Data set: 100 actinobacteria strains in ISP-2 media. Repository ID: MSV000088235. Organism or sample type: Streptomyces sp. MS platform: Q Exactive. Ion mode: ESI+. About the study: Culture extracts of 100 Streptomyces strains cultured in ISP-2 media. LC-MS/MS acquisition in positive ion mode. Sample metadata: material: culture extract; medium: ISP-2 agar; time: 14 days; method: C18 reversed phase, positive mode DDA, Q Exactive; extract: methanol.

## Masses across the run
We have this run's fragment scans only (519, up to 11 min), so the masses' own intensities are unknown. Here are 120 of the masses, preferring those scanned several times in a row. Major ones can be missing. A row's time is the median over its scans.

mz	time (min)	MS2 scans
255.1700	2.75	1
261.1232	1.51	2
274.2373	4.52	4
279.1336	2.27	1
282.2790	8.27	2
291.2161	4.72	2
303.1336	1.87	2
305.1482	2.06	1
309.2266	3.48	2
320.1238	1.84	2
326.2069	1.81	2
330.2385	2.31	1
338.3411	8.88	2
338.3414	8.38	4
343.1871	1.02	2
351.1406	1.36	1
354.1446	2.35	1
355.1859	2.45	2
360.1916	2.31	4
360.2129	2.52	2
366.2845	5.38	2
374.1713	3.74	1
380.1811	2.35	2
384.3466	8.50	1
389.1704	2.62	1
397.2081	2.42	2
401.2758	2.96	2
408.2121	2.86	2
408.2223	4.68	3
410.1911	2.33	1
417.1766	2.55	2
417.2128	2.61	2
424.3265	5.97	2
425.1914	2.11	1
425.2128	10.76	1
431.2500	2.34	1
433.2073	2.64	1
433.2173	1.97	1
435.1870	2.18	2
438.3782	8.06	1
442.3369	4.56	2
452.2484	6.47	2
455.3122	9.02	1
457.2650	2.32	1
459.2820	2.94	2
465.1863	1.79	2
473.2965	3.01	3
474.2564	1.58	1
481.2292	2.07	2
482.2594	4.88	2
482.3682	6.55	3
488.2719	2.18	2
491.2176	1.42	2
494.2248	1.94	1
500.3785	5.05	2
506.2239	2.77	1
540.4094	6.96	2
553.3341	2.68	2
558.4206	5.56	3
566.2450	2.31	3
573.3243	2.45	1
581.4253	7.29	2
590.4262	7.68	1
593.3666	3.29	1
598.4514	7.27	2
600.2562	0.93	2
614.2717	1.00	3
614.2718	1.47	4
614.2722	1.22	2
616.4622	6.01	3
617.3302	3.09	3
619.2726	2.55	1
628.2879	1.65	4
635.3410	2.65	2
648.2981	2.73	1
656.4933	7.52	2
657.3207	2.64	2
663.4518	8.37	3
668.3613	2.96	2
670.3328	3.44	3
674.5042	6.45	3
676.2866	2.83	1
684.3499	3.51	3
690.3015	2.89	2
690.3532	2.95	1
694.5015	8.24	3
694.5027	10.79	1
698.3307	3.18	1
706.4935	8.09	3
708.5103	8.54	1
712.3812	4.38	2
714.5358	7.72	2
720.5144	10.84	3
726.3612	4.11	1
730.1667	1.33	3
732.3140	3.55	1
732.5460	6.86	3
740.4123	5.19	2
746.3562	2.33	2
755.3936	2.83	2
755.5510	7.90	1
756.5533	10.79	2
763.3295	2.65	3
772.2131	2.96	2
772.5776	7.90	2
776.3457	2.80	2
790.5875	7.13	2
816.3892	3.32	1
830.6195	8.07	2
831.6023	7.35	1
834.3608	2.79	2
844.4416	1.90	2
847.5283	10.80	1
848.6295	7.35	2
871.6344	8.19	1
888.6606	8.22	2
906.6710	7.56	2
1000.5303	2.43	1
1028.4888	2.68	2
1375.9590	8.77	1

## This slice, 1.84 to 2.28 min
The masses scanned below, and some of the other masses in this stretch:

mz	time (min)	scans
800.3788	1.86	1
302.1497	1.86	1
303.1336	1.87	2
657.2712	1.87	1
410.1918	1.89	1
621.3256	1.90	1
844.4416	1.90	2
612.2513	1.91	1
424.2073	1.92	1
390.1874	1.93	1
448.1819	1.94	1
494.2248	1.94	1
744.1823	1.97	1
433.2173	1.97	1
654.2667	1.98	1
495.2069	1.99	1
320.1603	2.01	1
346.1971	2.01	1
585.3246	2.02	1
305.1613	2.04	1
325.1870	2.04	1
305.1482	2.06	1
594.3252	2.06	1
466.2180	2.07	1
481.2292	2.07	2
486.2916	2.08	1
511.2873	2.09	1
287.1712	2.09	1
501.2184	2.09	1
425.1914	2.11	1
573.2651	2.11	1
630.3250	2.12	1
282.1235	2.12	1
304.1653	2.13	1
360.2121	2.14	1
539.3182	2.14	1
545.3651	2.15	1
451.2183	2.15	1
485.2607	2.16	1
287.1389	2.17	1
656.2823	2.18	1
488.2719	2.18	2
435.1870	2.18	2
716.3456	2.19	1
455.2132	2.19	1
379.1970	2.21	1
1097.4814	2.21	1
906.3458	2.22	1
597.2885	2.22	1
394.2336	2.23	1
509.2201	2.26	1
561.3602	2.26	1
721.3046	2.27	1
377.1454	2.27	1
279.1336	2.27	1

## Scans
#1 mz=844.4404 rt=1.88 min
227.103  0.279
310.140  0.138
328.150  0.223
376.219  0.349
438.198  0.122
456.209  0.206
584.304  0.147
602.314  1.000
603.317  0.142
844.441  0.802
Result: Ion formula probably C36H62N9O14+. Estimated probability 0.68.
Peaks: 227.103 C10H15N2O4+ | 844.441 C36H62N9O14+ precursor

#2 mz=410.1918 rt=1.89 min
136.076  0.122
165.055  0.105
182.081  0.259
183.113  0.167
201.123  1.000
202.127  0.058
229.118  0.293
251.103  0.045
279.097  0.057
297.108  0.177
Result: Tentatively Ile-Asp-Tyr, CCC(C)C(N)C(=O)NC(CC(=O)O)C(=O)NC(Cc1ccc(O)cc1)C(=O)O or a related isomer (C19H27N3O7, [M+H]+). Estimated probability 0.51. Class: Polypeptides.
Peaks: 136.076 C8H10NO+ | 165.055 C9H9O3+ | 182.081 C9H12NO3+ | 183.113 C9H15N2O2+ | 201.123 C9H17N2O3+ | 229.118 C10H17N2O4+ (loss of C9H11NO3) | 251.103 C12H15N2O4+ (loss of C7H13NO3) | 279.097 C13H15N2O5+ (loss of C6H13NO2) | 297.108 C13H17N2O6+ (loss of C6H11NO)

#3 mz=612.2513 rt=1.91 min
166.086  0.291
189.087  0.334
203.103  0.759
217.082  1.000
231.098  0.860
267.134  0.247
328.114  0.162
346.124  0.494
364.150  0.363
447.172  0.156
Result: Likely formula C26H37N5O12 ([M+H]+, ion C26H38N5O12+). Estimated probability 1.00. Class: Carboxylic acids and derivatives.
Peaks: 166.086 C9H12NO2+ | 189.087 C7H13N2O4+ | 203.103 C8H15N2O4+ | 217.082 C8H13N2O5+ | 231.098 C9H15N2O5+ | 267.134 C13H19N2O4+ | 346.124 C13H20N3O8+ | 364.150 C17H22N3O6+ | 447.172 C17H27N4O10+ (loss of C9H11NO2)
Chance of each structure for C26H37N5O12 [M+H]+: CC(O)C(N)C(=O)NC(CCC(=O)O)C(=O)NC(CC(=O)O)C(=O)NC(C(=O)NC(Cc1ccccc1)C(=O)O)C(C)O (in silico): 0.12 | something else: 0.88

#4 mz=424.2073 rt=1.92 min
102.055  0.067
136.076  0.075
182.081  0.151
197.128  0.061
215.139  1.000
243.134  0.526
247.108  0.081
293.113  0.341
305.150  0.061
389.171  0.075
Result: Tentatively Ile-Tyr-Glu, CCC(C)C(N)C(=O)NC(Cc1ccc(O)cc1)C(=O)NC(CCC(=O)O)C(=O)O or a related isomer (C20H29N3O7, [M+H]+). Estimated probability 0.51.
Peaks: 102.055 C4H8NO2+ | 136.076 C8H10NO+ | 182.081 C9H12NO3+ | 197.128 C10H17N2O2+ | 215.139 C10H19N2O3+ | 243.134 C11H19N2O4+ (loss of C9H11NO3) | 247.108 C13H15N2O3+ (loss of C7H15NO4) | 293.113 C14H17N2O5+ (loss of C6H13NO2) | 305.150 C16H21N2O4+ (loss of C4H9NO3) | 389.171 C20H25N2O6+ (loss of H2O + NH3)

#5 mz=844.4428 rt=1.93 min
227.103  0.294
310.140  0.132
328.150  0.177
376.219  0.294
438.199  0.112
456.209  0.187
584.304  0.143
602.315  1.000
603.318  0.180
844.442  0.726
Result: Ion formula probably C36H62N9O14+. Estimated probability 0.68.
Peaks: 227.103 C10H15N2O4+ | 844.442 C36H62N9O14+ precursor

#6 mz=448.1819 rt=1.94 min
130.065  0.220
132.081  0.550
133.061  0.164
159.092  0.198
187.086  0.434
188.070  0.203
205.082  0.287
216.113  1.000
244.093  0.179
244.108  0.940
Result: Likely formula C20H25N5O7 ([M+H]+, ion C20H26N5O7+). Estimated probability 0.98. Class: Polypeptides.
Peaks: 130.065 C9H8N+ | 132.081 C9H10N+ | 133.061 C4H9N2O3+ | 159.092 C10H11N2+ | 187.086 C11H11N2O+ | 188.070 C11H10NO2+ | 205.082 C7H13N2O5+ | 216.113 C12H14N3O+ | 244.093 C9H14N3O5+ | 244.108 C13H14N3O2+
Chance of each structure for C20H25N5O7 [M+H]+: CC(NC(=O)C(CC(=O)O)NC(=O)C(Cc1c[nH]c2ccccc12)NC(=O)CN)C(=O)O (in silico): 0.12 | NCC(=O)NC(Cc1c[nH]c2ccccc12)C(=O)NC(CCC(=O)O)C(=O)NCC(=O)O (in silico): 0.05 | something else: 0.83

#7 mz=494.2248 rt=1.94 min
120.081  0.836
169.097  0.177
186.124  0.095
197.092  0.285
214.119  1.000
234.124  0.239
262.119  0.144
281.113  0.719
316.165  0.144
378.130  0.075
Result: Likely formula C22H31N5O8 ([M+H]+, ion C22H32N5O8+). Estimated probability 0.99. Class: Polypeptides.
Peaks: 120.081 C8H10N+ | 169.097 C8H13N2O2+ | 186.124 C8H16N3O2+ | 197.092 C9H13N2O3+ | 214.119 C9H16N3O3+ | 234.124 C12H16N3O2+ | 262.119 C13H16N3O3+ | 281.113 C13H17N2O5+ | 316.165 C17H22N3O3+ (loss of C5H10N2O5) | 378.130 C17H20N3O7+ (loss of C5H12N2O)
Chance of each structure for C22H31N5O8 [M+H]+: CC(C)C(N)C(=O)NC(CC(N)=O)C(=O)NC(Cc1ccccc1)C(=O)NC(CC(=O)O)C(=O)O (in silico): 0.23 | something else: 0.77

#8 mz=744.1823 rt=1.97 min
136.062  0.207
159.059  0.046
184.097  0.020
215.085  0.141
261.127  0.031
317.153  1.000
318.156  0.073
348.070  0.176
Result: The ion is C24H40N7O14P2S+. Estimated probability 0.99. Class: Fatty Acyls.
Peaks: 136.062 C5H6N5+ | 159.059 C6H11N2OS+

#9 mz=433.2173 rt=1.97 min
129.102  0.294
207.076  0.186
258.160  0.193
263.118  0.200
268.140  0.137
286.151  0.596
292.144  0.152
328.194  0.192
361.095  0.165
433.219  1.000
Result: Likely formula C20H28N6O5 ([M+H]+, ion C20H29N6O5+). This scan alone may not settle the call. Estimated probability 0.79.
Peaks: 129.102 C6H13N2O+ | 207.076 C10H11N2O3+ | 258.160 C15H20N3O+ (loss of C5H9N3O4) | 263.118 C17H15N2O+ | 268.140 C11H18N5O3+ (loss of C9H11NO2) | 286.151 C11H20N5O4+ (loss of C9H9NO) | 292.144 C18H18N3O+ | 433.219 C20H29N6O5+ precursor

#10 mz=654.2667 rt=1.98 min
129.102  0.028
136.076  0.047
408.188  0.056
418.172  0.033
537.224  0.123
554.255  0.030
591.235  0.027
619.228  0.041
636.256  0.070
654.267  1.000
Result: Precursor loses H2O to 636.256, H2O + NH3 to 619.228. No confident formula. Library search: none.

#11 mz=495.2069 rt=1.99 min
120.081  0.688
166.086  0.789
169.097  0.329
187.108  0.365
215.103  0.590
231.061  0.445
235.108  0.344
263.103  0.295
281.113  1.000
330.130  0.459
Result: Likely formula C22H30N4O9 ([M+H]+, ion C22H31N4O9+). Estimated probability 0.99. Class: Polypeptides.
Peaks: 120.081 C8H10N+ | 166.086 C9H12NO2+ | 169.097 C8H13N2O2+ | 187.108 C8H15N2O3+ | 215.103 C9H15N2O4+ | 231.061 C8H11N2O6+ | 235.108 C12H15N2O3+ | 263.103 C13H15N2O4+ | 281.113 C13H17N2O5+ | 330.130 C13H20N3O7+ (loss of C9H11NO2)
Chance of each structure for C22H30N4O9 [M+H]+: CC(C)C(N)C(=O)NC(CC(=O)O)C(=O)NC(CC(=O)O)C(=O)NC(Cc1ccccc1)C(=O)O (in silico): 0.16 | something else: 0.84

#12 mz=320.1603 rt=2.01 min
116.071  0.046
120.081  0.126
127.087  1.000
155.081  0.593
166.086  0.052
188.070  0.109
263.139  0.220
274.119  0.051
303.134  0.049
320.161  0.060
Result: Likely Gly-Pro-Phe, NCC(=O)N1CCCC1C(=O)NC(Cc1ccccc1)C(=O)O or a close isomer (C16H21N3O4, [M+H]+). Estimated probability 0.74. Class: Polypeptides.
Peaks: 116.071 C5H10NO2+ | 120.081 C8H10N+ | 127.087 C6H11N2O+ (loss of C10H11NO3) | 155.081 C7H11N2O2+ (loss of C9H11NO2) | 166.086 C9H12NO2+ (loss of C7H10N2O2) | 188.070 C11H10NO2+ (loss of C5H12N2O2) | 263.139 C14H19N2O3+ (loss of C2H3NO) | 274.119 C14H16N3O3+ (loss of C2H6O) | 303.134 C16H19N2O4+ (loss of NH3) | 320.161 C16H22N3O4+ precursor

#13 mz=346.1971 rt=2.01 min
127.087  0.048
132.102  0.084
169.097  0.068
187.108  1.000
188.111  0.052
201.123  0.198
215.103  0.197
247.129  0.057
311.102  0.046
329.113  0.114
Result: Likely formula C15H27N3O6 ([M+H]+, ion C15H28N3O6+). Estimated probability 0.99. Class: Polypeptides.
Peaks: 127.087 C6H11N2O+ | 132.102 C6H14NO2+ | 169.097 C8H13N2O2+ (loss of C7H15NO4) | 187.108 C8H15N2O3+ (loss of C7H13NO3) | 201.123 C9H17N2O3+ (loss of C6H11NO3) | 215.103 C9H15N2O4+ (loss of C6H13NO2) | 247.129 C10H19N2O5+ (loss of C5H9NO)
Chance of each structure for C15H27N3O6 [M+H]+: Asp-Val-Ile, CCC(C)C(NC(=O)C(NC(=O)C(N)CC(=O)O)C(C)C)C(=O)O: 0.04 | Asp-Val-Leu, CC(C)CC(NC(=O)C(NC(=O)C(N)CC(=O)O)C(C)C)C(=O)O: 0.04 | Val-Asp-Ile, CCC(C)C(NC(=O)C(CC(=O)O)NC(=O)C(N)C(C)C)C(=O)O: 0.04 | something else: 0.88

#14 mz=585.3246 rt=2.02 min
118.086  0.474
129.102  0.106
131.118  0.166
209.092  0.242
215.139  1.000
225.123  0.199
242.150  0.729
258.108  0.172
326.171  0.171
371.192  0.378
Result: Ion formula probably C26H45N6O9+. Estimated probability 0.78.
Peaks: 118.086 C5H12NO2+ | 129.102 C6H13N2O+ | 131.118 C6H15N2O+ | 209.092 C10H13N2O3+ | 215.139 C10H19N2O3+ | 225.123 C11H17N2O3+ | 242.150 C11H20N3O3+ | 258.108 C10H16N3O5+ | 326.171 C15H24N3O5+ | 371.192 C16H27N4O6+

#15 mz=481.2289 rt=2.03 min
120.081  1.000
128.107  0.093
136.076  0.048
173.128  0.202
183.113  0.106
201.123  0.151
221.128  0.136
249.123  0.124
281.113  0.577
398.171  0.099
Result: Likely formula C22H32N4O8 ([M+H]+, ion C22H33N4O8+). Estimated probability 0.92. Class: Polypeptides.
Peaks: 120.081 C8H10N+ | 128.107 C7H14NO+ | 136.076 C8H10NO+ | 173.128 C8H17N2O2+ | 183.113 C9H15N2O2+ | 201.123 C9H17N2O3+ | 221.128 C12H17N2O2+ | 249.123 C13H17N2O3+ | 281.113 C13H17N2O5+ | 398.171 C21H24N3O5+
Chance of each structure for C22H32N4O8 [M+H]+: CC(C)CC(NC(=O)C(N)CO)C(=O)NC(Cc1ccccc1)C(=O)NC(CC(=O)O)C(=O)O (in silico): 0.15 | CCC(C)C(NC(=O)C(N)CO)C(=O)NC(Cc1ccccc1)C(=O)NC(CC(=O)O)C(=O)O (in silico): 0.06 | something else: 0.79

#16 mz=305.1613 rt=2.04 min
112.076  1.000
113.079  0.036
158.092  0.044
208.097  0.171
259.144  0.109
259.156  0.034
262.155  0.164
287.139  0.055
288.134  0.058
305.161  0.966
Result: Ion formula probably C15H21N4O3+. Estimated probability 0.51.
Peaks: 112.076 C6H10NO+ (loss of C9H11N3O2) | 158.092 C6H12N3O2+ (loss of C9H9NO) | 208.097 C11H14NO3+ (loss of C4H7N3) | 262.155 C14H20N3O2+ (loss of HNCO) | 288.134 C15H18N3O3+ (loss of NH3) | 305.161 C15H21N4O3+ precursor

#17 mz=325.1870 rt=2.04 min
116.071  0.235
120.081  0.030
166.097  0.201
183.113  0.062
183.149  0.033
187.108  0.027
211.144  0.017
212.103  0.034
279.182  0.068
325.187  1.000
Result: Ion formula probably C15H25N4O4+. This spectrum alone may not be enough to confirm it. Estimated probability 0.62.
Peaks: 116.071 C5H10NO2+ | 120.081 C8H10N+ | 166.097 C8H12N3O+ (loss of C7H13NO3) | 183.113 C9H15N2O2+ (loss of C6H10N2O2) | 183.149 C10H19N2O+ (loss of C5H6N2O3) | 187.108 C8H15N2O3+ (loss of C7H10N2O) | 211.144 C11H19N2O2+ (loss of C4H6N2O2) | 212.103 C9H14N3O3+ (loss of C6H11NO) | 279.182 C14H23N4O2+ (loss of CH2O2) | 325.187 C15H25N4O4+ precursor

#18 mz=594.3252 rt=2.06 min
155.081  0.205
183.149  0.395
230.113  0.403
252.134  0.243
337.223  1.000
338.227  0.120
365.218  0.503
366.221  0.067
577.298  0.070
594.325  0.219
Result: Tentatively CCC(C)C(NC(=O)C1CCCN1C(=O)CNC(=O)C1CCCN1)C(=O)N1CCCC1C(=O)NC(CC(N)=O)C(=O)O or a related isomer (C27H43N7O8, [M+H]+). Estimated probability 0.68.
Peaks: 155.081 C7H11N2O2+ | 183.149 C10H19N2O+ | 230.113 C9H16N3O4+ | 252.134 C12H18N3O3+ | 577.298 C27H41N6O8+ (loss of NH3) | 594.325 C27H44N7O8+ precursor

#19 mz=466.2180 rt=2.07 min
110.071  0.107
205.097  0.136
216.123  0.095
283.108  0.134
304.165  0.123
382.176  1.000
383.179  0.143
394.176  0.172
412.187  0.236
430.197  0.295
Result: Likely formula C22H31N3O8 ([M+H]+, ion C22H32N3O8+). Estimated probability 0.80.
Peaks: 110.071 C5H8N3+ | 205.097 C11H13N2O2+ | 216.123 C10H18NO4+ | 304.165 C16H22N3O3+ (loss of C6H10O5) | 382.176 C21H24N3O4+ | 394.176 C22H24N3O4+ | 412.187 C22H26N3O5+ (loss of 3 H2O) | 430.197 C22H28N3O6+ (loss of 2 H2O)

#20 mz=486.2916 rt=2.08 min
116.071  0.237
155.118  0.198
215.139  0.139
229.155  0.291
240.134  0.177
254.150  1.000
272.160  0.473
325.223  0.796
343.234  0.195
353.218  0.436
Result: Likely formula C22H39N5O7 ([M+H]+, ion C22H40N5O7+). Estimated probability 0.99.
Peaks: 116.071 C5H10NO2+ | 155.118 C8H15N2O+ | 215.139 C10H19N2O3+ | 229.155 C11H21N2O3+ | 240.134 C11H18N3O3+ | 254.150 C12H20N3O3+ | 272.160 C12H22N3O4+ | 343.234 C16H31N4O4+ (loss of C6H9NO3) | 353.218 C17H29N4O4+ (loss of C5H11NO3)

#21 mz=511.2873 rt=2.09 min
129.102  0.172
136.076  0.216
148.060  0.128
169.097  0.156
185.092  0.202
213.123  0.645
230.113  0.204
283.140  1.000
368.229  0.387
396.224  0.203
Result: No confident formula. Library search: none.

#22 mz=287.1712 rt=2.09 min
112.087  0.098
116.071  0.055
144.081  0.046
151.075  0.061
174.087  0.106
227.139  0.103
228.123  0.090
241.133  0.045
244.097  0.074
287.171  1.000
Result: Likely formula C12H22N4O4 ([M+H]+, ion C12H23N4O4+). Estimated probability 0.93. Class: Carboxylic acids and derivatives.
Peaks: 112.087 C5H10N3+ (loss of C7H13NO4) | 116.071 C5H10NO2+ (loss of C7H13N3O2) | 144.081 C10H10N+ | 151.075 C9H11O2+ (loss of C3H12N4O2) | 174.087 C6H12N3O3+ (loss of C6H11NO) | 227.139 C11H19N2O3+ (loss of CH4N2O) | 228.123 C11H18NO4+ (loss of CH5N3) | 287.171 C12H23N4O4+ precursor

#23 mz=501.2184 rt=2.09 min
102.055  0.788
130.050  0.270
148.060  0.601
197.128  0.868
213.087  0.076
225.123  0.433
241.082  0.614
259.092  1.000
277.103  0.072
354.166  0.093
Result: Likely formula C21H32N4O10 ([M+H]+, ion C21H33N4O10+). Estimated probability 0.89. Class: Polypeptides.
Peaks: 102.055 C4H8NO2+ | 130.050 C5H8NO3+ | 148.060 C5H10NO4+ | 197.128 C10H17N2O2+ | 213.087 C9H13N2O4+ | 225.123 C11H17N2O3+ | 241.082 C10H13N2O5+ | 259.092 C10H15N2O6+ | 277.103 C10H17N2O7+ | 354.166 C16H24N3O6+ (loss of C5H9NO4)
Chance of each structure for C21H32N4O10 [M+H]+: CC(C)CC(NC(=O)C1CCC(=O)N1)C(=O)NC(CCC(=O)O)C(=O)NC(CCC(=O)O)C(=O)O (in silico): 0.08 | CCC(C)C(NC(=O)C1CCC(=O)N1)C(=O)NC(CCC(=O)O)C(=O)NC(CCC(=O)O)C(=O)O (in silico): 0.07 | something else: 0.85

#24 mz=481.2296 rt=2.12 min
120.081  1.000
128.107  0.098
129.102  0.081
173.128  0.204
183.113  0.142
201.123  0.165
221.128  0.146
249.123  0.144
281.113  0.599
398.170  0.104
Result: Likely formula C22H32N4O8 ([M+H]+, ion C22H33N4O8+). This scan alone may not settle the call. Estimated probability 0.88.
Peaks: 120.081 C8H10N+ | 128.107 C7H14NO+ | 129.102 C6H13N2O+ | 173.128 C8H17N2O2+ | 183.113 C9H15N2O2+ | 201.123 C9H17N2O3+ | 221.128 C12H17N2O2+ | 249.123 C13H17N2O3+ | 281.113 C13H17N2O5+ | 398.170 C21H24N3O5+

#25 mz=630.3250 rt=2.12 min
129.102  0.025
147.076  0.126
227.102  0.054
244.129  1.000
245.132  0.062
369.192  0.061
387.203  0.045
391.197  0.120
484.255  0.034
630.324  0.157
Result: Likely formula C30H43N7O8 ([M+H]+, ion C30H44N7O8+). Estimated probability 0.94. Class: Polypeptides.
Peaks: 147.076 C5H11N2O3+ | 227.102 C10H15N2O4+ | 244.129 C10H18N3O4+ | 391.197 C19H27N4O5+ | 630.324 C30H44N7O8+ precursor
Chance of each structure for C30H43N7O8 [M+H]+: NCCCCC(NC(=O)C1CCC(=O)N1)C(=O)NC(Cc1ccccc1)C(=O)N1CCCC1C(=O)NC(CCC(N)=O)C(=O)O (in silico): 0.23 | something else: 0.77

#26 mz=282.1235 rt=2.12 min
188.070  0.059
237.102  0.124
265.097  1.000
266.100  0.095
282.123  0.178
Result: The ion is C16H16N3O2+. Estimated probability 0.98.
Peaks: 188.070 C11H10NO2+ (loss of C5H6N2) | 237.102 C15H13N2O+ (loss of CH3NO) | 265.097 C16H13N2O2+ (loss of NH3) | 282.123 C16H16N3O2+ precursor

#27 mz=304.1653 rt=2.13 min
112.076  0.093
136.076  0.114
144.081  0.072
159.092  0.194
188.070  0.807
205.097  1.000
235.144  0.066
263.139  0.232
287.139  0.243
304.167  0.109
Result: Tentatively Val-trp, CC(C)C(N)C(=O)NC(Cc1c[nH]c2ccccc12)C(=O)O or a related isomer (C16H21N3O3, [M+H]+). Estimated probability 0.60. Class: Carboxylic acids and derivatives.
Peaks: 112.076 C6H10NO+ (loss of C10H12N2O2) | 136.076 C8H10NO+ (loss of C8H12N2O2) | 144.081 C10H10N+ (loss of C6H12N2O3) | 159.092 C10H11N2+ (loss of C6H11NO3) | 188.070 C11H10NO2+ (loss of C5H12N2O) | 205.097 C11H13N2O2+ (loss of C5H9NO) | 235.144 C13H19N2O2+ (loss of C3H3NO) | 263.139 C14H19N2O3+ (loss of C2H3N) | 287.139 C16H19N2O3+ (loss of NH3) | 304.167 C16H22N3O3+ precursor

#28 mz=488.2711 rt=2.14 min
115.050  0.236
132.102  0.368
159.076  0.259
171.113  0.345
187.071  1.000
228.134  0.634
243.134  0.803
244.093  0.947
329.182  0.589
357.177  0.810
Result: Ion formula probably C21H38N5O8+. This scan alone may not settle the call. Estimated probability 0.67.
Peaks: 115.050 C4H7N2O2+ | 132.102 C6H14NO2+ | 159.076 C6H11N2O3+ | 171.113 C8H15N2O2+ | 187.071 C7H11N2O4+ | 228.134 C10H18N3O3+ | 243.134 C11H19N2O4+ | 244.093 C9H14N3O5+ | 329.182 C14H25N4O5+ (loss of C7H13NO3) | 357.177 C15H25N4O6+ (loss of C6H13NO2)

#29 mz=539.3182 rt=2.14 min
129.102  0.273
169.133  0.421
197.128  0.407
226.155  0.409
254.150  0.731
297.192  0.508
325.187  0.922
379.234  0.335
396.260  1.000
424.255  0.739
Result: Ion formula probably C23H44N6NaO7+. Another ion of the same compound would help confirm this. Estimated probability 0.73.
Peaks: 129.102 C6H13N2O+ | 169.133 C9H17N2O+ | 197.128 C10H17N2O2+ | 226.155 C11H20N3O2+ | 254.150 C12H20N3O3+ | 325.187 C15H25N4O4+

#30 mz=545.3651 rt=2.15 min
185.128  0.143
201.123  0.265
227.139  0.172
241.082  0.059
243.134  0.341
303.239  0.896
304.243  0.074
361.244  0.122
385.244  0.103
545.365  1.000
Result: Likely formula C25H48N6O7 ([M+H]+, ion C25H49N6O7+). Estimated probability 0.97. Class: Fatty Acyls.
Peaks: 185.128 C9H17N2O2+ | 201.123 C9H17N2O3+ | 227.139 C11H19N2O3+ | 241.082 C10H13N2O5+ | 303.239 C14H31N4O3+ | 361.244 C16H33N4O5+ (loss of C9H16N2O2) | 385.244 C18H33N4O5+ (loss of C7H16N2O2) | 545.365 C25H49N6O7+ precursor
Chance of each structure for C25H48N6O7 [M+H]+: CC(=O)N(O)CCCCCNC(=O)CCC(=O)N(O)CCCCCNC(=O)CCC(=O)NCCCCCN: 0.15 | CC(=O)NCCCCCNC(=O)CCC(=O)N(O)CCCCCNC(=O)CCC(=O)N(O)CCCCCN: 0.08 | CC(=O)N(O)CCCCCNC(=O)CCC(=O)NCCCCCNC(=O)CCC(=O)N(O)CCCCCN: 0.05 | something else: 0.72

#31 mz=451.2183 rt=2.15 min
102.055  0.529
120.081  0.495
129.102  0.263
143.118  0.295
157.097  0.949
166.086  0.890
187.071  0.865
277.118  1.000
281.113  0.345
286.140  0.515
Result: Likely formula C21H30N4O7 ([M+H]+, ion C21H31N4O7+). Estimated probability 0.96. Class: Polypeptides.
Peaks: 102.055 C4H8NO2+ | 120.081 C8H10N+ | 129.102 C6H13N2O+ | 143.118 C7H15N2O+ | 157.097 C7H13N2O2+ | 166.086 C9H12NO2+ | 187.071 C7H11N2O4+ | 277.118 C14H17N2O4+ (loss of C7H14N2O3) | 281.113 C13H17N2O5+ (loss of C8H14N2O2) | 286.140 C12H20N3O5+ (loss of C9H11NO2)
Chance of each structure for C21H30N4O7 [M+H]+: CC(C)C(N)C(=O)NCC(=O)NC(CCC(=O)O)C(=O)NC(Cc1ccccc1)C(=O)O (in silico): 0.10 | something else: 0.90

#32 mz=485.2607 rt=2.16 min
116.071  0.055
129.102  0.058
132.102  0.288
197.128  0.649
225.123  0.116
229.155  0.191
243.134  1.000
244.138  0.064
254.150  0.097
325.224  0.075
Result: The ion is C22H37N4O8+. Estimated probability 0.98.
Peaks: 116.071 C5H10NO2+ | 129.102 C6H13N2O+ | 132.102 C6H14NO2+ | 197.128 C10H17N2O2+ | 225.123 C11H17N2O3+ | 229.155 C11H21N2O3+ | 243.134 C11H19N2O4+ | 254.150 C12H20N3O3+

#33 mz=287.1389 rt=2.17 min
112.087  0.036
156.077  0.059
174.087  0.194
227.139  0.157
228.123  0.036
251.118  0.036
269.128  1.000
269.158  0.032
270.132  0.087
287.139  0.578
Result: Appears at about the same time as scan 27, and the two masses fit one molecule, C16H21N3O3, as [M+H]+ there and [M+H-NH3]+ here. So this ion is probably C16H19N2O3+.
Peaks: 269.128 C16H17N2O2+ (loss of H2O) | 287.139 C16H19N2O3+ precursor
Chance of each structure for C16H18N2O3 [M+H]+: OCC(O)C(O)CCc1nccc2c1[nH]c1ccccc12 (in silico): 0.12 | Epiisopiloturine, Cn1cnc(CC2COC(=O)C2C(O)c2ccccc2)c1: 0.05 | Pilosine, Cn1cncc1CC1COC(=O)C1C(O)c1ccccc1: 0.04 | something else: 0.79

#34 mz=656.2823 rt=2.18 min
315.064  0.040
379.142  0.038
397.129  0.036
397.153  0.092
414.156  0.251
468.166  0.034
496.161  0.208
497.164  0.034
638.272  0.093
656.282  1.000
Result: Precursor loses H2O to 638.272. Candidate ion formulas, none certain: C36H43NNaO9+, score 0.19. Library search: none.

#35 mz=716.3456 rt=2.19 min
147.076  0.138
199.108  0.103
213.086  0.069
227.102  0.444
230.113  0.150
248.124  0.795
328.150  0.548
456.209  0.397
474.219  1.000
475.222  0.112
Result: Ion formula probably C30H50N7O13+. Estimated probability 0.68.
Peaks: 147.076 C5H11N2O3+ | 199.108 C9H15N2O3+ | 213.086 C9H13N2O4+ | 227.102 C10H15N2O4+ | 230.113 C9H16N3O4+ | 248.124 C9H18N3O5+

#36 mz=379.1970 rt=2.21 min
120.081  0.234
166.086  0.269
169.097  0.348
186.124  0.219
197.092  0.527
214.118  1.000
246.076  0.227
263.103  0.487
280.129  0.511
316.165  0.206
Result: Tentatively Val-Asn-Phe, CC(C)C(N)C(=O)NC(CC(N)=O)C(=O)NC(Cc1ccccc1)C(=O)O or a related isomer (C18H26N4O5, [M+H]+). Estimated probability 0.52. Class: Polypeptides.
Peaks: 120.081 C8H10N+ | 166.086 C9H12NO2+ | 169.097 C8H13N2O2+ | 186.124 C8H16N3O2+ (loss of C10H11NO3) | 197.092 C9H13N2O3+ (loss of C9H14N2O2) | 214.118 C9H16N3O3+ (loss of C9H11NO2) | 246.076 C13H12NO4+ (loss of C5H15N3O) | 263.103 C13H15N2O4+ (loss of C5H12N2O) | 280.129 C13H18N3O4+ (loss of C5H9NO) | 316.165 C17H22N3O3+ (loss of CH5NO2)
Chance of each structure for C18H26N4O5 [M+H]+: Val-Asn-Phe, CC(C)C(N)C(=O)NC(CC(N)=O)C(=O)NC(Cc1ccccc1)C(=O)O: 0.29 | something else: 0.71

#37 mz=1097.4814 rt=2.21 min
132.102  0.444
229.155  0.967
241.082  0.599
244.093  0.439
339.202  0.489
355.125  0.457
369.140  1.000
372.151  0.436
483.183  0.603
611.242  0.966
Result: Fragments with one fitting formula: 132.102 C6H14NO2+. No confident formula. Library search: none.

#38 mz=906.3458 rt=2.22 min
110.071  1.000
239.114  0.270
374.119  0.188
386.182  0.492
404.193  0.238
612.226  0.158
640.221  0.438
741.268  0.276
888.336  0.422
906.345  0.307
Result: Likely formula C38H51N9O17 ([M+H]+, ion C38H52N9O17+). Estimated probability 0.82.
Peaks: 110.071 C5H8N3+ | 888.336 C38H50N9O16+ (loss of H2O) | 906.345 C38H52N9O17+ precursor

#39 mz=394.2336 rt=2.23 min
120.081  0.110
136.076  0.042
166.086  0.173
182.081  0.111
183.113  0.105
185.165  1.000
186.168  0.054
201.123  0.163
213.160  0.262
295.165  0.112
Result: Tentatively Val-Leu-Tyr, CC(C)CC(NC(=O)C(N)C(C)C)C(=O)NC(Cc1ccc(O)cc1)C(=O)O or a related isomer (C20H31N3O5, [M+H]+). Estimated probability 0.52. Class: Polypeptides.
Peaks: 120.081 C8H10N+ | 136.076 C8H10NO+ | 166.086 C9H12NO2+ | 182.081 C9H12NO3+ | 183.113 C9H15N2O2+ | 185.165 C10H21N2O+ | 201.123 C9H17N2O3+ (loss of C11H15NO2) | 213.160 C11H21N2O2+ (loss of C9H11NO3) | 295.165 C15H23N2O4+ (loss of C5H9NO)

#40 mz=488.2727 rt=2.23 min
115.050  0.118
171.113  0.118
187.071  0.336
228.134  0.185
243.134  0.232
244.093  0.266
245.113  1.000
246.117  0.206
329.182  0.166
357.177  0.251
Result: Fragments with one fitting formula: 115.050 C4H7N2O2+. Candidate ion formulas, none certain: C24H39N3NaO6+, score 0.09. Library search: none.

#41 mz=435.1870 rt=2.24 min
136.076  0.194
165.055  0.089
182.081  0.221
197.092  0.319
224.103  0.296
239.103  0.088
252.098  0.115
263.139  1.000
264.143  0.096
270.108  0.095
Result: Likely formula C20H26N4O7 ([M+H]+, ion C20H27N4O7+). Estimated probability 1.00.
Peaks: 136.076 C8H10NO+ | 165.055 C9H9O3+ | 182.081 C9H12NO3+ | 197.092 C9H13N2O3+ | 224.103 C10H14N3O3+ | 239.103 C11H15N2O4+ (loss of C9H12N2O3) | 252.098 C11H14N3O4+ (loss of C9H13NO3) | 263.139 C14H19N2O3+ (loss of C6H8N2O4) | 270.108 C11H16N3O5+ (loss of C9H11NO2)
Chance of each structure for C20H26N4O7 [M+H]+: NC(CC(=O)O)C(=O)NCC(=O)N1CCCC1C(=O)NC(Cc1ccccc1)C(=O)O (in silico): 0.10 | something else: 0.90

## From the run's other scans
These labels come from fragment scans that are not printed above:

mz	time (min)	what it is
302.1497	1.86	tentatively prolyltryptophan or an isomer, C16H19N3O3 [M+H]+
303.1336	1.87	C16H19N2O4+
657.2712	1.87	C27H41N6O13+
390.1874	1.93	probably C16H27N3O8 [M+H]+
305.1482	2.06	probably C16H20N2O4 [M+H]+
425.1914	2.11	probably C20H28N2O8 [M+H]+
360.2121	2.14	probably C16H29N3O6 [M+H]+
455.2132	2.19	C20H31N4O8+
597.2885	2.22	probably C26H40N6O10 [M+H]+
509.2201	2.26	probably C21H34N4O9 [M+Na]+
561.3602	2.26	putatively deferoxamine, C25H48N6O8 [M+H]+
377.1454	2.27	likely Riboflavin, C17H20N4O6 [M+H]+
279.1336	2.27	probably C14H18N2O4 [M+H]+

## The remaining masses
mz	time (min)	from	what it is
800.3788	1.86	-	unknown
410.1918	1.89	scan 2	tentatively Ile-Asp-Tyr or an isomer, C19H27N3O7 [M+H]+
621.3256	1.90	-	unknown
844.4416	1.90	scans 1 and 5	tentatively C36H62N9O14+
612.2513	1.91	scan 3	probably C26H37N5O12 [M+H]+
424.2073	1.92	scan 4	tentatively Ile-Tyr-Glu or an isomer, C20H29N3O7 [M+H]+
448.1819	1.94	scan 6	probably C20H25N5O7 [M+H]+
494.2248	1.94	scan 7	probably C22H31N5O8 [M+H]+
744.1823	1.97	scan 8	C24H40N7O14P2S+
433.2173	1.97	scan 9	probably C20H28N6O5 [M+H]+
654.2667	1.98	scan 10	unknown
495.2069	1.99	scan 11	probably C22H30N4O9 [M+H]+
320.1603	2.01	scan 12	likely Gly-Pro-Phe or an isomer, C16H21N3O4 [M+H]+
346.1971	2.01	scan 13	probably C15H27N3O6 [M+H]+
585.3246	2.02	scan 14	tentatively C26H45N6O9+
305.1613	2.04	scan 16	tentatively C15H21N4O3+
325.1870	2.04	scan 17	tentatively C15H25N4O4+
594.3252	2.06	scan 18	tentatively CCC(C)C(NC(=O)C1CCCN1C(=O)CNC(=O)C1CCCN1)C(=O)N1CCCC1C(=O)NC(CC(N)=O)C(=O)O or an isomer, C27H43N7O8 [M+H]+
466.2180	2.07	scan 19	probably C22H31N3O8 [M+H]+
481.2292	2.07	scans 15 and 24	probably C22H32N4O8 [M+H]+
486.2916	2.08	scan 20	probably C22H39N5O7 [M+H]+
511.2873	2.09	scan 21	unknown
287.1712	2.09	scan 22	probably C12H22N4O4 [M+H]+
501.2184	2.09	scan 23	probably C21H32N4O10 [M+H]+
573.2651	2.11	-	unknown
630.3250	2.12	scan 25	probably C30H43N7O8 [M+H]+
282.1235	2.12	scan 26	C16H16N3O2+
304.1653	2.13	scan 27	tentatively Val-trp or an isomer, C16H21N3O3 [M+H]+
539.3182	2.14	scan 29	tentatively C23H44N6NaO7+
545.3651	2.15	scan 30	probably C25H48N6O7 [M+H]+
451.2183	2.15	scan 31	probably C21H30N4O7 [M+H]+
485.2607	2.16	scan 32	C22H37N4O8+
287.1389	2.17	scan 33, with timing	probably [M+H-NH3]+ of the molecule that gives 304.1653 (tentatively Val-trp or an isomer)
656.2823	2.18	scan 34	unknown
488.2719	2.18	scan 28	tentatively C21H38N5O8+
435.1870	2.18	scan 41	probably C20H26N4O7 [M+H]+
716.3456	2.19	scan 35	tentatively C30H50N7O13+
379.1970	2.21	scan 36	tentatively Val-Asn-Phe or an isomer, C18H26N4O5 [M+H]+
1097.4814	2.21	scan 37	unknown
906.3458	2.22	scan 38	probably C38H51N9O17 [M+H]+
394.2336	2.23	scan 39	tentatively Val-Leu-Tyr or an isomer, C20H31N3O5 [M+H]+
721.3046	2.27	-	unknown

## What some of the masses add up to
- At 2.13 min, 2 masses probably come from one molecule, tentatively Val-trp or an isomer (C16H21N3O3): 304.1653 [M+H]+ and 287.1389 [M+H-NH3]+.